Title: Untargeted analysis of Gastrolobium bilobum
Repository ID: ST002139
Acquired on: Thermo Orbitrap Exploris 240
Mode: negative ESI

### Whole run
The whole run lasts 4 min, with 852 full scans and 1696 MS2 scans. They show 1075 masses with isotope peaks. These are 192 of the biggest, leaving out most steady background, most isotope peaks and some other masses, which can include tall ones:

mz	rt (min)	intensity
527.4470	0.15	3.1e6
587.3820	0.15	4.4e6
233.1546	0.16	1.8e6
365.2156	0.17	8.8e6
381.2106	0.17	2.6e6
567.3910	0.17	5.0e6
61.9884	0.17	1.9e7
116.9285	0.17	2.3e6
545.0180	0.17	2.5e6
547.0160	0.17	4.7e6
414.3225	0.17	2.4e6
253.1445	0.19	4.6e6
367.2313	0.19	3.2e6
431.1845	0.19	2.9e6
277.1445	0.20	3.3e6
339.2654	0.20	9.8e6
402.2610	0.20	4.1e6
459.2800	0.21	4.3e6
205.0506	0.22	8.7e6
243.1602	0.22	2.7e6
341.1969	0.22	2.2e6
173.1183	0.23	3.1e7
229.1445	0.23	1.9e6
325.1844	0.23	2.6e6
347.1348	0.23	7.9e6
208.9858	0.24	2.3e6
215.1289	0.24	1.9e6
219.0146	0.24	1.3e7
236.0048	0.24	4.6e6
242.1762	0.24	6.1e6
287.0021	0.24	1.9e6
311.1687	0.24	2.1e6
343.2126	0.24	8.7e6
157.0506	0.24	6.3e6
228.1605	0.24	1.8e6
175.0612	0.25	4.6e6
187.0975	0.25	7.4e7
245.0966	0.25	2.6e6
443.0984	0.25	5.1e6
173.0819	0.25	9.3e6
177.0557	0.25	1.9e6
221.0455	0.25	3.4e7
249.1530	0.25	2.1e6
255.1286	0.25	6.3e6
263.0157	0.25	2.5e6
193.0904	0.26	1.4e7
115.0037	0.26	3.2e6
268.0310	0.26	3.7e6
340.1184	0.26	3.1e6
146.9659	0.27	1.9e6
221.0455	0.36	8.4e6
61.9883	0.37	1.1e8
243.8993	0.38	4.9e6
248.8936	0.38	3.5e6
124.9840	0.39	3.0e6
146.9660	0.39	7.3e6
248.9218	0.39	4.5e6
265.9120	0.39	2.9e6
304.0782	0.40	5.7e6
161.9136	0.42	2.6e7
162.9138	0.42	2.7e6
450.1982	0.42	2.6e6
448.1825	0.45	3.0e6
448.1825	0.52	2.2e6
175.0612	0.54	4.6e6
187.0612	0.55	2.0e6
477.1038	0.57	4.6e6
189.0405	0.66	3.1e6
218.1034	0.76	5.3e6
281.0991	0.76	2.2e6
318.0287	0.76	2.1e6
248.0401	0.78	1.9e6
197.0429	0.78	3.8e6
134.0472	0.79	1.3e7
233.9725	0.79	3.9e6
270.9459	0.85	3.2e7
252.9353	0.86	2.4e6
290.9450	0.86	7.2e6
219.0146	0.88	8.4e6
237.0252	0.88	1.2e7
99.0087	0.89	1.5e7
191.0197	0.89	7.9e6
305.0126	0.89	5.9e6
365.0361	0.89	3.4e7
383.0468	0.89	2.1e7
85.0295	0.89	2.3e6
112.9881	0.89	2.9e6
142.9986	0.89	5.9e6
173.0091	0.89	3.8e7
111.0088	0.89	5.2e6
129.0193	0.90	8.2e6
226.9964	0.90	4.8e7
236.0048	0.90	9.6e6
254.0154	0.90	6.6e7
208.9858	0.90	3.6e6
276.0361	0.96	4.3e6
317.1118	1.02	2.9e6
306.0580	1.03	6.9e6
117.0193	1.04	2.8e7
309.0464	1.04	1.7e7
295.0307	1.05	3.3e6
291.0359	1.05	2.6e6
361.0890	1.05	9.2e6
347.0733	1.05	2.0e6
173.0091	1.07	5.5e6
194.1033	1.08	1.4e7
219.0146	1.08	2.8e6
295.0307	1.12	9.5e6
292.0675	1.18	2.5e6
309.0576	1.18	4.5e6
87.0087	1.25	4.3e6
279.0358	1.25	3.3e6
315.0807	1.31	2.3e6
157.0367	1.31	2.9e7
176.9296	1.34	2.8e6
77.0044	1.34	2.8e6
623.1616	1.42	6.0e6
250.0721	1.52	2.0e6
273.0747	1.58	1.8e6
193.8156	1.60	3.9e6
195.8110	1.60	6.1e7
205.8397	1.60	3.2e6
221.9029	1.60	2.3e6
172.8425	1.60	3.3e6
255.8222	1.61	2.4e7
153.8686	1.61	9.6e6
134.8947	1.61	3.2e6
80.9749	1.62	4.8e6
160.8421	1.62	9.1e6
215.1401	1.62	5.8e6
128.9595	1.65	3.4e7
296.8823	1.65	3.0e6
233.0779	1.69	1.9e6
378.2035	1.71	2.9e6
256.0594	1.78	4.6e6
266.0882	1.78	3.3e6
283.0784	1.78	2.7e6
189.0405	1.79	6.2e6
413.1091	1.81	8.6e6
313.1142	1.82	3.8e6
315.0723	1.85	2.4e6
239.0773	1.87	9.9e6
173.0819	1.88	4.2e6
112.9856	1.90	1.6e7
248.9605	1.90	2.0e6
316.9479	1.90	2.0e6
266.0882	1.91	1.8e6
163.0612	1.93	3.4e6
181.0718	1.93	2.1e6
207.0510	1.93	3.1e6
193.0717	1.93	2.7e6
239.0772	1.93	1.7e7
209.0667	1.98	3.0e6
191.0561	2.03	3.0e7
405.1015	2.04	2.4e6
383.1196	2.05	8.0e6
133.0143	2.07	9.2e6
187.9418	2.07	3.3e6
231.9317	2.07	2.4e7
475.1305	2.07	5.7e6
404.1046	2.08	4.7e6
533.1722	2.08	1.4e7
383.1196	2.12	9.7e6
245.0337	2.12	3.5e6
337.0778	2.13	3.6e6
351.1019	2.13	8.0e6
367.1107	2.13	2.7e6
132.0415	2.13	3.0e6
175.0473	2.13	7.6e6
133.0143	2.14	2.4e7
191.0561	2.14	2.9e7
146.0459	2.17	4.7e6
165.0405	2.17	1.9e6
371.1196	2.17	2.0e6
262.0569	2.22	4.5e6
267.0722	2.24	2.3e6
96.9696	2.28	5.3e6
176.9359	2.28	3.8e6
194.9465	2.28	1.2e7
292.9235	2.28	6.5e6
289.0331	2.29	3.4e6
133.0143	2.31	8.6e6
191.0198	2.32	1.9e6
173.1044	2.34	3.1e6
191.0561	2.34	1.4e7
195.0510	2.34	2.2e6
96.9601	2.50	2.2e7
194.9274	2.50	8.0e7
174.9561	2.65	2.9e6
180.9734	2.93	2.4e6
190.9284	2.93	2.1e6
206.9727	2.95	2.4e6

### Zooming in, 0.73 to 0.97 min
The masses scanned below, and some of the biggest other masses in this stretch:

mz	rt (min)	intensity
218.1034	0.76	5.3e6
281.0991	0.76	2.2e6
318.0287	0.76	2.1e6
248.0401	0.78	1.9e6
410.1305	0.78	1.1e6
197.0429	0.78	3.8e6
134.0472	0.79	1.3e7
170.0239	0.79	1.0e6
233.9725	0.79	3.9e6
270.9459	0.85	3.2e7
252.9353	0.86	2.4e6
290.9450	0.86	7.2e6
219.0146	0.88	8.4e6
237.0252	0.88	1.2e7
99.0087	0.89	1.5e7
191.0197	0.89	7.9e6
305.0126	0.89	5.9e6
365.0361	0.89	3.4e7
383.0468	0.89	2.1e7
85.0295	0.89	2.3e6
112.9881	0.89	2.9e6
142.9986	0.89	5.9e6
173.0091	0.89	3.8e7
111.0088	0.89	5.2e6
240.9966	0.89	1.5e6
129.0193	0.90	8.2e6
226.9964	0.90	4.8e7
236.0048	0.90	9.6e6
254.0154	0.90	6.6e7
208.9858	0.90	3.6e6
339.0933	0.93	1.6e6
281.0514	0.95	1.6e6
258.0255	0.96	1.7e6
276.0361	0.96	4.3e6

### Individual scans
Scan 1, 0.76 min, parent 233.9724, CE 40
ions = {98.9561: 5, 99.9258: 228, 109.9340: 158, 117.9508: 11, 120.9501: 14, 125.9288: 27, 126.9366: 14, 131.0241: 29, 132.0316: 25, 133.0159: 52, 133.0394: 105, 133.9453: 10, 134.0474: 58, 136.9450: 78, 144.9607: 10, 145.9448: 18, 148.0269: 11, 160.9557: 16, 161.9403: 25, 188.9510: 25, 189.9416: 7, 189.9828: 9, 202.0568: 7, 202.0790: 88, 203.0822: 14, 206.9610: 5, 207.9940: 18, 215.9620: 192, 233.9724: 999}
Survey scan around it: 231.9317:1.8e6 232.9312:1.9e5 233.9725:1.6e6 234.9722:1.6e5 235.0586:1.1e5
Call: Likely inorganic or metal-containing ion. Estimated probability 0.80.

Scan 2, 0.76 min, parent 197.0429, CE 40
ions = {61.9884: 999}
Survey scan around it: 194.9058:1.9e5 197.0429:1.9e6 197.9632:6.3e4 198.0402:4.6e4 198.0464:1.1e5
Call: Likely inorganic or metal-containing ion. Estimated probability 0.80.

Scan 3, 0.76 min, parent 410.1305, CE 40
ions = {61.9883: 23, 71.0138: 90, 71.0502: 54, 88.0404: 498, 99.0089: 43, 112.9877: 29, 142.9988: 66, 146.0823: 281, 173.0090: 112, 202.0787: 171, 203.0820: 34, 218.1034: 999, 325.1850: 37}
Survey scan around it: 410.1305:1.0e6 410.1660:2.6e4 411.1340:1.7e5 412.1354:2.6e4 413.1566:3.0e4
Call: Fragments with one fitting formula: 173.0090 C6H5O6-, 146.0823 C6H12NO3-, 142.9988 C5H3O5-, 88.0404 C3H6NO2-, 71.0502 C4H7O-, 71.0138 C3H3O2-.

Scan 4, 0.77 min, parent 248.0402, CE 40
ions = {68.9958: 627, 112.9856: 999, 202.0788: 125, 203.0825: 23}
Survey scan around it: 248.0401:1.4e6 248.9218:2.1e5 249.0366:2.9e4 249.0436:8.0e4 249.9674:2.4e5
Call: [M+CF3COO]- of C5H5N5, probably Adenine, Nc1nc[nH]c2ncnc1-2. Another ion of the same compound would help confirm this. Estimated probability 0.88.
Fragment ions:
m/z 68.9958 CF3- loss of C6H5N5O2
m/z 112.9856 C2F3O2- loss of C5H5N5

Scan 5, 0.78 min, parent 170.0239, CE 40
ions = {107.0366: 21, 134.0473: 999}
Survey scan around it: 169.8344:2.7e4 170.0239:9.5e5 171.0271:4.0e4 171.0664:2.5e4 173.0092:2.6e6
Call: Elutes with scan 4, and the two masses fit one molecule, C5H5N5, as [M+CF3COO]- there and [M+Cl]- here. [M+Cl]- of C5H5N5; best candidate, uncertain: Adenine, Nc1nc[nH]c2ncnc1-2. Estimated probability 0.51.
Ranked candidates:
0.51 Adenine, Nc1nc[nH]c2ncnc1-2 as [M+Cl]-
0.12 6-chloro-6,7-dihydro-3H-purin-2-amine, NC1=NC(Cl)c2[nH]cnc2N1 as [M-H]-
0.07 2-Aminopurine, Nc1ncc2[nH]cnc2n1 as [M+Cl]-
0.30 other
Fragment ions:
m/z 134.0473 C5H4N5- loss of HCl

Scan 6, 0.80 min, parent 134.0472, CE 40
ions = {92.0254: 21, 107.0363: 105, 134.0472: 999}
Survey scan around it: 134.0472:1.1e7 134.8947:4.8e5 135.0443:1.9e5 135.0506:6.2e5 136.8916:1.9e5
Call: Appears at about the same time as scan 4, and together they fit one molecule, C5H5N5, as [M+CF3COO]- there and [M-H]- here. C5H5N5, seen as [M-H]-; assigned to Adenine, Nc1nc[nH]c2ncnc1-2. Estimated probability 0.95.
Ranked candidates for C5H5N5 [M-H]-:
0.95 Adenine, Nc1nc[nH]c2ncnc1-2
0.05 other
Fragment ions:
m/z 92.0254 C4H2N3- loss of CH2N2
m/z 107.0363 C4H3N4- loss of HCN
m/z 134.0472 C5H4N5- (precursor)

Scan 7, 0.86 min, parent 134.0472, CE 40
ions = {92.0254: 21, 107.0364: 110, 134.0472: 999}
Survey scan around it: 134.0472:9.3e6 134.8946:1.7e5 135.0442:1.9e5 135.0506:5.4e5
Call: Comes out with scan 4, and together they fit one molecule, C5H5N5, as [M+CF3COO]- there and [M-H]- here. C5H5N5, seen as [M-H]-; assigned to Adenine, Nc1nc[nH]c2ncnc1-2. Estimated probability 0.95.
Ranked candidates for C5H5N5 [M-H]-:
0.95 Adenine, Nc1nc[nH]c2ncnc1-2
0.05 other
Fragment ions:
m/z 92.0254 C4H2N3- loss of CH2N2
m/z 107.0364 C4H3N4- loss of HCN
m/z 134.0472 C5H4N5- (precursor)

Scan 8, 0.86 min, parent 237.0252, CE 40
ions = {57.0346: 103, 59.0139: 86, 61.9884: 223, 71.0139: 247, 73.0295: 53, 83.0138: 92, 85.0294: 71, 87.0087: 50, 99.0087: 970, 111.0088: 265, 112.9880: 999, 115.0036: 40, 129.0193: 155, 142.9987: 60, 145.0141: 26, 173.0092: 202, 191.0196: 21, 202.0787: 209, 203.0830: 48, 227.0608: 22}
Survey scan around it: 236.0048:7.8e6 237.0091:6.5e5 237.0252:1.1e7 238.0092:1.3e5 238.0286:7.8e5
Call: Best ion formula, uncertain: C7H9O9-. Estimated probability 0.63.
Fragment ions:
m/z 57.0346 C3H5O- loss of C4H4O8
m/z 59.0139 C2H3O2- loss of C5H6O7
m/z 71.0139 C3H3O2- loss of C4H6O7
m/z 73.0295 C3H5O2- loss of C4H4O7
m/z 83.0138 C4H3O2- loss of C3H6O7
m/z 85.0294 C4H5O2- loss of C3H4O7
m/z 87.0087 C3H3O3- loss of C4H6O6
m/z 99.0087 C4H3O3- loss of C3H6O6
m/z 111.0088 C5H3O3- loss of C2H6O6
m/z 112.9880 C4HO4- loss of C3H8O5
m/z 129.0193 C5H5O4- loss of C2H4O5
m/z 142.9987 C5H3O5- loss of C2H6O4
m/z 173.0092 C6H5O6- loss of CH2O2 + H2O

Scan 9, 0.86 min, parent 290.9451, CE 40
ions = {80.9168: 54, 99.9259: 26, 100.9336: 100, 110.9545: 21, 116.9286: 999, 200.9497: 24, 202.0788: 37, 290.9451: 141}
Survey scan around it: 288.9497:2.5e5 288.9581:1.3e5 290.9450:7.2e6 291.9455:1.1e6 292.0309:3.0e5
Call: Likely inorganic or metal-containing ion. Estimated probability 0.80.

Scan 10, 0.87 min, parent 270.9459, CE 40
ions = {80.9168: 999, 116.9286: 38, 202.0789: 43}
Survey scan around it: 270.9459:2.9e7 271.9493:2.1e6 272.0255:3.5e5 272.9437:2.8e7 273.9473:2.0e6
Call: Likely inorganic or metal-containing ion. Estimated probability 0.80.

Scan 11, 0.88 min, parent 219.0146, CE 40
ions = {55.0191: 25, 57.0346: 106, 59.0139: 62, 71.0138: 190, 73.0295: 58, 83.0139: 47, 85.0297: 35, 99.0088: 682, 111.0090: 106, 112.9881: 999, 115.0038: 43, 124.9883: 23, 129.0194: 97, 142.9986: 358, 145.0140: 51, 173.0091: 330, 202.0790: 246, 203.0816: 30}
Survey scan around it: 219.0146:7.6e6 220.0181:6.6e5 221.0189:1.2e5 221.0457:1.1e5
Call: Composition C7H7O8-; not identified further. Estimated probability 0.96. Class: Lactones.
Fragment ions:
m/z 57.0346 C3H5O- loss of C4H2O7
m/z 59.0139 C2H3O2- loss of C5H4O6
m/z 71.0138 C3H3O2- loss of C4H4O6
m/z 73.0295 C3H5O2- loss of C4H2O6
m/z 83.0139 C4H3O2- loss of C3H4O6
m/z 99.0088 C4H3O3- loss of C3H4O5
m/z 111.0090 C5H3O3- loss of C2H4O5
m/z 112.9881 C4HO4- loss of C3H6O4
m/z 115.0038 C4H3O4- loss of C3H4O4
m/z 129.0194 C5H5O4- loss of C2H2O4
m/z 142.9986 C5H3O5- loss of C2H4O3
m/z 145.0140 C5H5O5- loss of C2H2O3
m/z 173.0091 C6H5O6- loss of CH2O2

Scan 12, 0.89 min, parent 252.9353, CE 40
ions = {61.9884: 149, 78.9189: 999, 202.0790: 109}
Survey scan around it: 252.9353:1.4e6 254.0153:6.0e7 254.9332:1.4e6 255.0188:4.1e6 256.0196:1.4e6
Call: Best ion formula, uncertain: C6H6BrO6-. Estimated probability 0.85.
Fragment ions:
m/z 78.9189 Br- loss of C6H6O6

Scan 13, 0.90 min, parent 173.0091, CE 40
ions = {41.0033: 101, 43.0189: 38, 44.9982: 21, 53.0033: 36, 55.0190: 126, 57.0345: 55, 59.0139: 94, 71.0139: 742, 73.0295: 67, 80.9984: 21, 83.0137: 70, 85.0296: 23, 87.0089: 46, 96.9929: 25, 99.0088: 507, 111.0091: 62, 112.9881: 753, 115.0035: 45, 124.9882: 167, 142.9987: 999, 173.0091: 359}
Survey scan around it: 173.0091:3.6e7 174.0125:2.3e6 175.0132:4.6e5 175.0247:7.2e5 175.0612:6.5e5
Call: Elutes with scan 8, and together they fit one molecule, C6H8O7, as [M+HCOO]- there and [M-H-H2O]- here. From this scan alone: Dehydroascorbic acid, C6H6O6, [M-H]-, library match (level 2). SMILES O=C1OC(C(O)CO)C(=O)C1=O Stereochemistry is not determined. Compound class: Organoheterocyclic compounds > Lactones.
Fragment ions:
m/z 53.0033 C3HO- loss of C3H4O5
m/z 55.0190 C3H3O- loss of C3H2O5
m/z 57.0345 C3H5O- loss of C3O5
m/z 59.0139 C2H3O2- acetate or sugar cross-ring ion
m/z 71.0139 C3H3O2- loss of C3H2O4
m/z 73.0295 C3H5O2- loss of C3O4
m/z 80.9984 C4HO2- loss of C2H4O4
m/z 83.0137 C4H3O2- loss of C2H2O4
m/z 85.0296 C4H5O2- loss of C2O4
m/z 87.0089 C3H3O3- loss of C3H2O3
m/z 96.9929 C4HO3- loss of C2H4O3
m/z 99.0088 C4H3O3- loss of C2H2O3
m/z 111.0091 C5H3O3- loss of CH2O3
m/z 112.9881 C4HO4- (*C1OC(=O)C(=O)C1=O)
m/z 115.0035 C4H3O4- loss of C2H2O2
m/z 142.9987 C5H3O5- loss of CH2O
m/z 173.0091 C6H5O6- (precursor)

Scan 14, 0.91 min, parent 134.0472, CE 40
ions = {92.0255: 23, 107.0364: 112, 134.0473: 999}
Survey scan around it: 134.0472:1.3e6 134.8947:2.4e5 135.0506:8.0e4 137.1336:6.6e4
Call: Elutes with scan 4, and the two masses fit one molecule, C5H5N5, as [M+CF3COO]- there and [M-H]- here. C5H5N5, seen as [M-H]-; assigned to Adenine, Nc1nc[nH]c2ncnc1-2. Estimated probability 0.95.
Ranked candidates for C5H5N5 [M-H]-:
0.95 Adenine, Nc1nc[nH]c2ncnc1-2
0.05 other
Fragment ions:
m/z 92.0255 C4H2N3- loss of CH2N2
m/z 107.0364 C4H3N4- loss of HCN
m/z 134.0473 C5H4N5- (precursor)

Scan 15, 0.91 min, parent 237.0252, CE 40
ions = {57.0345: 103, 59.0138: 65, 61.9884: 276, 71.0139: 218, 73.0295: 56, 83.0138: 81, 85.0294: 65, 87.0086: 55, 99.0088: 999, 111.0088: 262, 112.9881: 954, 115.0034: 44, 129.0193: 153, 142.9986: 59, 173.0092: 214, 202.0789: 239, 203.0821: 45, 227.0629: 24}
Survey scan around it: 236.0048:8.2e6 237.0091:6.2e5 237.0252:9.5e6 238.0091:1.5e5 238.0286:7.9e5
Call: Best ion formula, uncertain: C7H9O9-. Estimated probability 0.63.
Fragment ions:
m/z 57.0345 C3H5O- loss of C4H4O8
m/z 59.0138 C2H3O2- loss of C5H6O7
m/z 71.0139 C3H3O2- loss of C4H6O7
m/z 73.0295 C3H5O2- loss of C4H4O7
m/z 83.0138 C4H3O2- loss of C3H6O7
m/z 85.0294 C4H5O2- loss of C3H4O7
m/z 87.0086 C3H3O3- loss of C4H6O6
m/z 99.0088 C4H3O3- loss of C3H6O6
m/z 111.0088 C5H3O3- loss of C2H6O6
m/z 112.9881 C4HO4- loss of C3H8O5
m/z 115.0034 C4H3O4- loss of C3H6O5
m/z 129.0193 C5H5O4- loss of C2H4O5
m/z 142.9986 C5H3O5- loss of C2H6O4
m/z 173.0092 C6H5O6- loss of CH2O2 + H2O

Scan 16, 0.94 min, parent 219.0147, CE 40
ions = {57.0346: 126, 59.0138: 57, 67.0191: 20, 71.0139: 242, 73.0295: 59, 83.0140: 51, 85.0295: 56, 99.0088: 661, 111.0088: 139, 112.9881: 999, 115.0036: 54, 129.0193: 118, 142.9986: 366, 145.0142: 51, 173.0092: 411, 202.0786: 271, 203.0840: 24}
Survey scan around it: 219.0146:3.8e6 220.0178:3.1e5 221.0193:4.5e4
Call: Comes out with scan 13, and together they fit one molecule, C6H6O6, as [M-H]- there and [M+HCOO]- here. So this ion is probably C7H7O8-.
Fragment ions:
m/z 57.0346 C3H5O- loss of C4H2O7
m/z 59.0138 C2H3O2- loss of C5H4O6
m/z 71.0139 C3H3O2- loss of C4H4O6
m/z 73.0295 C3H5O2- loss of C4H2O6
m/z 83.0140 C4H3O2- loss of C3H4O6
m/z 85.0295 C4H5O2- loss of C3H2O6
m/z 99.0088 C4H3O3- loss of C3H4O5
m/z 111.0088 C5H3O3- loss of C2H4O5
m/z 112.9881 C4HO4- loss of C3H6O4
m/z 115.0036 C4H3O4- loss of C3H4O4
m/z 129.0193 C5H5O4- loss of C2H2O4
m/z 142.9986 C5H3O5- loss of C2H4O3
m/z 145.0142 C5H5O5- loss of C2H2O3
m/z 173.0092 C6H5O6- loss of CH2O2

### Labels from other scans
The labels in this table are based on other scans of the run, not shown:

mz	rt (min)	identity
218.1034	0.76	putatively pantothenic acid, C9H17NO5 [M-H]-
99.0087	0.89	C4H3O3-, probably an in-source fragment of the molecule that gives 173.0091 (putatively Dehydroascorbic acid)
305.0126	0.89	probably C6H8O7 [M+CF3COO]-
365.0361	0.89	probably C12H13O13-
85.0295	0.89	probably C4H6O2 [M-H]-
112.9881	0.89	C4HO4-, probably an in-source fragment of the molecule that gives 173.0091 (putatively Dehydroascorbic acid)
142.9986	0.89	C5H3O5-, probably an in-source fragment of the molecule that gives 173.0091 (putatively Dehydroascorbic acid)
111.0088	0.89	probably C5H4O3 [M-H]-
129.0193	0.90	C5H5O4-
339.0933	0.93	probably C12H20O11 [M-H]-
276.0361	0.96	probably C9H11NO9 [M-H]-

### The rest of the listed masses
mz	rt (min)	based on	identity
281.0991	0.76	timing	probably [M+NO3]- of the molecule that gives 218.1034 (putatively pantothenic acid)
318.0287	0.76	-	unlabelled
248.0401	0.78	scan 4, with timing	probably [M+CF3COO]- of the molecule that gives 134.0472 (Adenine)
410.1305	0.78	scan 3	unlabelled
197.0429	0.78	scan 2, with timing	probably [M+NO3]- of the molecule that gives 134.0472 (Adenine)
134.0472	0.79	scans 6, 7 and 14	Adenine, C5H5N5 [M-H]-
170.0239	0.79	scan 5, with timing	probably [M+Cl]- of the molecule that gives 134.0472 (Adenine)
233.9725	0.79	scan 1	probably an inorganic or metal-containing ion
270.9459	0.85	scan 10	probably an inorganic or metal-containing ion
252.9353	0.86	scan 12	tentatively C6H6BrO6-
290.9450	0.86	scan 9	probably an inorganic or metal-containing ion
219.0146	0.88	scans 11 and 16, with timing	probably [M+HCOO]- of the molecule that gives 173.0091 (putatively Dehydroascorbic acid)
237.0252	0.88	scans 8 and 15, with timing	probably [M+HCOO]- of the molecule that gives 305.0126 (C6H8O7)
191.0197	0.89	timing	probably [M-H]- of the molecule that gives 305.0126 (C6H8O7)
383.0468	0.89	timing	probably [2M-H]- of the molecule that gives 305.0126 (C6H8O7)
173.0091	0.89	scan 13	putatively Dehydroascorbic acid, C6H6O6 [M-H]-
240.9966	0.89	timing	probably [M-H+HCOONa]- of the molecule that gives 173.0091 (putatively Dehydroascorbic acid)
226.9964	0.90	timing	probably [M+Cl]- of the molecule that gives 305.0126 (C6H8O7)
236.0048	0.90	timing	probably [M+NO3]- of the molecule that gives 173.0091 (putatively Dehydroascorbic acid)
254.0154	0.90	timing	probably [M+NO3]- of the molecule that gives 305.0126 (C6H8O7)
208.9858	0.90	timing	probably [M+Cl]- of the molecule that gives 173.0091 (putatively Dehydroascorbic acid)
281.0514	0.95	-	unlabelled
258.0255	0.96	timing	probably [M-H-H2O]- of the molecule that gives 276.0361 (C9H11NO9)

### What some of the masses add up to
- At 0.76 min, 2 masses probably come from one molecule, putatively pantothenic acid (C9H17NO5): 218.1034 [M-H]- and 281.0991 [M+NO3]-.
- At 0.79 min, 4 masses probably come from one molecule, Adenine (C5H5N5): 134.0472 [M-H]-, 170.0239 [M+Cl]-, 197.0429 [M+NO3]- and 248.0401 [M+CF3COO]-.
- At 0.89 min, 6 masses probably come from one molecule, C6H8O7: 305.0126 [M+CF3COO]-, 191.0197 [M-H]-, 237.0252 [M+HCOO]-, 226.9964 [M+Cl]-, 254.0154 [M+NO3]- and 383.0468 [2M-H]-.
- At 0.89 min, 8 masses probably come from one molecule, putatively Dehydroascorbic acid (C6H6O6): 173.0091 [M-H]-, 219.0146 [M+HCOO]-, 208.9858 [M+Cl]-, 236.0048 [M+NO3]-, 240.9966 [M-H+HCOONa]-, 99.0087 fragment, 112.9881 fragment and 142.9986 fragment.
- At 0.96 min, 2 masses probably come from one molecule, C9H11NO9: 276.0361 [M-H]- and 258.0255 [M-H-H2O]-.